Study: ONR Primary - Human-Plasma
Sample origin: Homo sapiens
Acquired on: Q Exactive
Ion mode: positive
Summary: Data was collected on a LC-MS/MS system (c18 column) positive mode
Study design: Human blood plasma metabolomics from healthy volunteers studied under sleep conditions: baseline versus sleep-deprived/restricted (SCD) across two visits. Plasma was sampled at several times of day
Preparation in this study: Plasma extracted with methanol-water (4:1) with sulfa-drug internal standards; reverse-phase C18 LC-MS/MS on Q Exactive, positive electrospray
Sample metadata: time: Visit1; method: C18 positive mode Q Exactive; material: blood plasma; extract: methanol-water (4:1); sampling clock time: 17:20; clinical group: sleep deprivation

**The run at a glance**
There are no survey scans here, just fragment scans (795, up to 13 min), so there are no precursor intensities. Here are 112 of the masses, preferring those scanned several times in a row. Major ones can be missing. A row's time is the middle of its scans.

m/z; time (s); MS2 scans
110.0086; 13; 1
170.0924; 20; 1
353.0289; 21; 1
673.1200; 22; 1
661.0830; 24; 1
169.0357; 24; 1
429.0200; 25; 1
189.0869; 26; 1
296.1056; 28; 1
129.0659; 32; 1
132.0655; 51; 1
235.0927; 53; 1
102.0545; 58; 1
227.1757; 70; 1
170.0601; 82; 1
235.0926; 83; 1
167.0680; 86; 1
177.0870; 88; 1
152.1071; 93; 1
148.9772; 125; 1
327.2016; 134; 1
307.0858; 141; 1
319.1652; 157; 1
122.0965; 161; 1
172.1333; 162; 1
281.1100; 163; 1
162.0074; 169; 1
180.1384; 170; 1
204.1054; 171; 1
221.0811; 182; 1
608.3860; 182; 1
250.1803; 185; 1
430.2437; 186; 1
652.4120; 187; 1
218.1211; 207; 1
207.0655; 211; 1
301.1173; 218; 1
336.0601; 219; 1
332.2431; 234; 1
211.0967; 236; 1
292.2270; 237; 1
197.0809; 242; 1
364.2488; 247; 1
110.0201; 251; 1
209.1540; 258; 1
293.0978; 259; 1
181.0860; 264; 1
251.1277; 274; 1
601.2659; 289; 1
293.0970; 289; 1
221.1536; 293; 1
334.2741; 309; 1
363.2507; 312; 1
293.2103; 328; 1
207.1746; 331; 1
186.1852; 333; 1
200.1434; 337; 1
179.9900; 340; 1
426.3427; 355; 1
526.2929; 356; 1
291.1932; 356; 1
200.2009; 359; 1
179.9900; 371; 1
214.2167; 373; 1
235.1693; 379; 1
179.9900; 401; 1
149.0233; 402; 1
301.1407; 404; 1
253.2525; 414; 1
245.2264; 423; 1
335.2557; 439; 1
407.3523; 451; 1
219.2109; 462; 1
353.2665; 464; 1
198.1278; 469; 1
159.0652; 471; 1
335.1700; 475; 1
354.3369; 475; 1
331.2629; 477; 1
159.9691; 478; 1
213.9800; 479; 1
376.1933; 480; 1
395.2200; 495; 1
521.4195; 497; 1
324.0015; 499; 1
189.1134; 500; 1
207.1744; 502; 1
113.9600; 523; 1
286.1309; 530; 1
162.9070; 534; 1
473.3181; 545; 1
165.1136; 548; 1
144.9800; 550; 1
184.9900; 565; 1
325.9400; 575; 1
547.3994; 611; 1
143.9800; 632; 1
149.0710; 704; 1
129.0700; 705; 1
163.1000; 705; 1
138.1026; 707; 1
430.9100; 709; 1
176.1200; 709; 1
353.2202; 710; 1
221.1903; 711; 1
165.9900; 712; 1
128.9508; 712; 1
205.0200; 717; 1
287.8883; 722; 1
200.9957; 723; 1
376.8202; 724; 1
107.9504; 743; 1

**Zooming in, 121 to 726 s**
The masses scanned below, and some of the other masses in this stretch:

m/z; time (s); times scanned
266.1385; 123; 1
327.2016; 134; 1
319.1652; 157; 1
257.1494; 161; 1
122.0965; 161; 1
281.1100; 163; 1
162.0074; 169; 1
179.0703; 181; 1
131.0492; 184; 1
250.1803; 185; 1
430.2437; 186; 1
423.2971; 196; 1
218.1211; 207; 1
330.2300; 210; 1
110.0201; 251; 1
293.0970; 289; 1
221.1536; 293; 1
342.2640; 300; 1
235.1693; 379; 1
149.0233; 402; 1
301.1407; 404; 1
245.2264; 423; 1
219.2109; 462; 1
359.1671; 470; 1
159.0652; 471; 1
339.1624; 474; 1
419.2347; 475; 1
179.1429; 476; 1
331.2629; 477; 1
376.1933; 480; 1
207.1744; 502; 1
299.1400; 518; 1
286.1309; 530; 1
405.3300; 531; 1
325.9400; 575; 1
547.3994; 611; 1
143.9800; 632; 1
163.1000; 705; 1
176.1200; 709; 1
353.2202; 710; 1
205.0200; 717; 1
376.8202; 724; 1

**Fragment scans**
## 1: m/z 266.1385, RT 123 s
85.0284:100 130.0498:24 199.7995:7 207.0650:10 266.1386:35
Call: Composition C14H20NO4+; not identified further. Estimated probability 0.96.
Peak assignments: m/z 85.0284 C4H5O2+; m/z 130.0498 C5H8NO3+; m/z 207.0650 C11H11O4+; m/z 266.1386 C14H20NO4+ (precursor)

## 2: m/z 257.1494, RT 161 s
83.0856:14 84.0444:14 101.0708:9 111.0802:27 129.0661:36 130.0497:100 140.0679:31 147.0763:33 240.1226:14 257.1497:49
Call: Likely formula C12H20N2O4 ([M+H]+, ion C12H21N2O4+). Estimated probability 0.73.
Peak assignments: m/z 83.0856 C6H11+; m/z 84.0444 C4H6NO+; m/z 101.0708 C4H9N2O+; m/z 111.0802 C7H11O+; m/z 129.0661 C5H9N2O2+; m/z 130.0497 C5H8NO3+; m/z 147.0763 C5H11N2O3+; m/z 240.1226 C12H18NO4+; m/z 257.1497 C12H21N2O4+ (precursor)
Ranked candidates for C12H20N2O4 [M+H]+: 0.17 N(2)-[(2E)-3-methylhex-2-enoyl]-glutamine, CCCC(C)=CC(=O)NC(CCC(N)=O)C(=O)O; 0.06 5-amino-2-(hept-2-enoylamino)-5-oxopentanoic acid, CCCCC=CC(=O)NC(CCC(N)=O)C(=O)O (in silico); 0.77 none of these

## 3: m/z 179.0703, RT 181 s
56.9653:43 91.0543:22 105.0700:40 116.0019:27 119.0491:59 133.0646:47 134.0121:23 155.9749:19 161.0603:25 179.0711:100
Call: Composition C10H11O3+; not identified further. May be an in-source fragment. Estimated probability 0.98.
Peak assignments: m/z 91.0543 C7H7+; m/z 105.0700 C8H9+; m/z 119.0491 C8H7O+; m/z 133.0646 C9H9O+; m/z 161.0603 C10H9O2+; m/z 179.0711 C10H11O3+ (precursor)

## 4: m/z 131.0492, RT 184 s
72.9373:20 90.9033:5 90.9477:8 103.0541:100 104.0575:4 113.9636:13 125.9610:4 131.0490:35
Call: Composition C9H7O+; not identified further. Estimated probability 1.00.
Peak assignments: m/z 103.0541 C8H7+; m/z 131.0490 C9H7O+ (precursor)
Ranked candidates for C9H8O2 [M+H-H2O]+: 0.14 Cinnamic acid, O=C(O)C=Cc1ccccc1; 0.86 none of these

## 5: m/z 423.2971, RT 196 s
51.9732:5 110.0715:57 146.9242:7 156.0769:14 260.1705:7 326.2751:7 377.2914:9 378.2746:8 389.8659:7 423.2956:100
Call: Likely formula C22H38N4O4 ([M+H]+, ion C22H39N4O4+). Estimated probability 0.72.
Peak assignments: m/z 110.0715 C5H8N3+; m/z 156.0769 C6H10N3O2+; m/z 377.2914 C21H37N4O2+; m/z 378.2746 C21H36N3O3+; m/z 423.2956 C22H39N4O4+ (precursor)
Ranked candidates for C22H38N4O4 [M+H]+: 0.16 CCCCCCCCCCCCC(=O)NCCC(=O)NC(Cc1cnc[nH]1)C(=O)O; 0.04 CCCCCCCCCCC(=O)NC(C(=O)NC(Cc1cnc[nH]1)C(=O)O)C(C)C (in silico); 0.03 CCCCCCCCCCCCCC(=O)NCC(=O)NC(Cc1cnc[nH]1)C(=O)O (in silico); 0.77 none of these

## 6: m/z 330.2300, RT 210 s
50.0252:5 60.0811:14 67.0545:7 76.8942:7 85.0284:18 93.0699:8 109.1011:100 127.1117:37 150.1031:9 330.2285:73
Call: Low-mass fragments fit 127.1117 C8H15O+, 109.1011 C8H13+, 93.0699 C7H9+, 85.0284 C4H5O2+, 67.0545 C5H7+, 60.0811 C3H10N+. Formula candidates: C16H33N3O2P+, score 0.52. If right, neutral C16H32N3O2P, [M+H]+. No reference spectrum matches.

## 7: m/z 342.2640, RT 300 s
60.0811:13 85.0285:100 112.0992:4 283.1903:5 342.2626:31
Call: CAR 12:1, C19H35NO4, [M+H]+; acylcarnitine by its class-specific fragments.
Peak assignments: m/z 60.0811 C3H10N+; m/z 85.0285 C4H5O2+; m/z 283.1903 C16H27O4+; m/z 342.2626 C19H36NO4+ (precursor)

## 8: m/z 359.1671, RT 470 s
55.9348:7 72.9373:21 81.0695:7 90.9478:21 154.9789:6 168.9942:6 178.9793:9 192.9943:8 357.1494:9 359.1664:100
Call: Reads as iron adduct ion (FeC17H34NOCl+). Estimated probability 0.75.

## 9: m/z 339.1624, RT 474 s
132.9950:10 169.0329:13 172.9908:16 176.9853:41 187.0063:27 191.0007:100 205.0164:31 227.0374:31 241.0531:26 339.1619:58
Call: Formula: undetermined. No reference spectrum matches.

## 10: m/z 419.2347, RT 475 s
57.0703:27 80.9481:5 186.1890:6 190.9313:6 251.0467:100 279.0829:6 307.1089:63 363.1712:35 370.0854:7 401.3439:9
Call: [M+H]+ of C24H35O4P; a weak lead is CC(C)(C)c1ccc(OP(=O)(O)Oc2ccccc2C(C)(C)C)c(C(C)(C)C)c1 or something close to it. Estimated probability 0.50.
Peak assignments: m/z 57.0703 C4H9+; m/z 251.0467 C12H12O4P+; m/z 307.1089 C16H20O4P+; m/z 363.1712 C20H28O4P+
Ranked candidates for C24H35O4P [M+H]+: 0.22 CC(C)(C)c1ccc(OP(=O)(O)Oc2ccccc2C(C)(C)C)c(C(C)(C)C)c1; 0.05 CC(C)(C)c1ccc(OP(=O)(O)Oc2ccc(C(C)(C)C)cc2C(C)(C)C)cc1 (in silico); 0.73 none of these

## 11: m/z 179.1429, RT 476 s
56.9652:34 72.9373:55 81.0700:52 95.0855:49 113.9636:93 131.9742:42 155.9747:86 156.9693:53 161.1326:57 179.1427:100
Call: Best ion formula, uncertain: C12H19O+. A better scan would help confirm this. Some main peaks are unassigned, so the spectrum may be mixed.

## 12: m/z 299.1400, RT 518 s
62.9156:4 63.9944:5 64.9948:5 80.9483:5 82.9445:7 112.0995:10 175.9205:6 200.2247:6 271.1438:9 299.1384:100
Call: Best ion formula, uncertain: C17H19N2O3+. A better scan would help confirm this.

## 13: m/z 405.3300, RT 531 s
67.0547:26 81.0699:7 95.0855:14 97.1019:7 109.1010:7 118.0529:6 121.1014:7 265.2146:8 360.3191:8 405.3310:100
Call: Low-mass fragments fit 121.1014 C9H13+, 109.1010 C8H13+, 95.0855 C7H11+, 81.0699 C6H9+, 67.0547 C5H7+. Formula: undetermined. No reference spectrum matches.

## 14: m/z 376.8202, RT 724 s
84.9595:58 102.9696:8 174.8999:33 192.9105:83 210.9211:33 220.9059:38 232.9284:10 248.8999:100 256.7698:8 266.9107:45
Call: Reads as inorganic or metal-containing ion. Estimated probability 0.80.

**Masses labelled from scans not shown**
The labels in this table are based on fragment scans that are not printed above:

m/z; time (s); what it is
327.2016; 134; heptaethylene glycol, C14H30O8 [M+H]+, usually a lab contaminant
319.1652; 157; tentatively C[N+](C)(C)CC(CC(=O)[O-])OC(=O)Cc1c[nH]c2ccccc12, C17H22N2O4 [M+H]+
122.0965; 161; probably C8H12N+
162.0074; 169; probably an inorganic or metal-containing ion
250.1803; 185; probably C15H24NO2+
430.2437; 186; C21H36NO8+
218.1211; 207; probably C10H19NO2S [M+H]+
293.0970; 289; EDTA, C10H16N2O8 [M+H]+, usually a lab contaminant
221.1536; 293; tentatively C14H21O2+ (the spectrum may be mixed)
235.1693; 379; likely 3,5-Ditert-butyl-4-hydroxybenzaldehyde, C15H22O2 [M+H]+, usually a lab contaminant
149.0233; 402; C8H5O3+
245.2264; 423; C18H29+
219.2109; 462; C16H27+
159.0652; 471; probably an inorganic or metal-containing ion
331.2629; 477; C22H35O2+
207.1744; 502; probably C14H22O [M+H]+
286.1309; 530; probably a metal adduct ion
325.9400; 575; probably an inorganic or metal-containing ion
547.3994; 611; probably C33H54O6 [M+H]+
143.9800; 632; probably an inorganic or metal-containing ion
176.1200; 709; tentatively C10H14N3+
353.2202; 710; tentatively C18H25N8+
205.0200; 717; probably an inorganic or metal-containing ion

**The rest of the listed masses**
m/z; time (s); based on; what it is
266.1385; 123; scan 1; C14H20NO4+
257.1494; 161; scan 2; probably C12H20N2O4 [M+H]+
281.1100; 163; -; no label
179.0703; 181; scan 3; probably C10H11O3+
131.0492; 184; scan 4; C9H7O+
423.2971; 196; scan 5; probably C22H38N4O4 [M+H]+
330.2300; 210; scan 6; no label
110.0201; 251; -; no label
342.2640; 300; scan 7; CAR 12:1, C19H35NO4 [M+H]+
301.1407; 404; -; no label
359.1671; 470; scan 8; probably an iron adduct ion
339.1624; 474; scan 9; no label
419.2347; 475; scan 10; tentatively CC(C)(C)c1ccc(OP(=O)(O)Oc2ccccc2C(C)(C)C)c(C(C)(C)C)c1 or an isomer, C24H35O4P [M+H]+, usually a lab contaminant
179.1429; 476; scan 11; tentatively C12H19O+ (the spectrum may be mixed)
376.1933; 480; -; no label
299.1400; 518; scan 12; tentatively C17H19N2O3+
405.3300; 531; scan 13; no label
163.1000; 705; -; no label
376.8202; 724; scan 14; probably an inorganic or metal-containing ion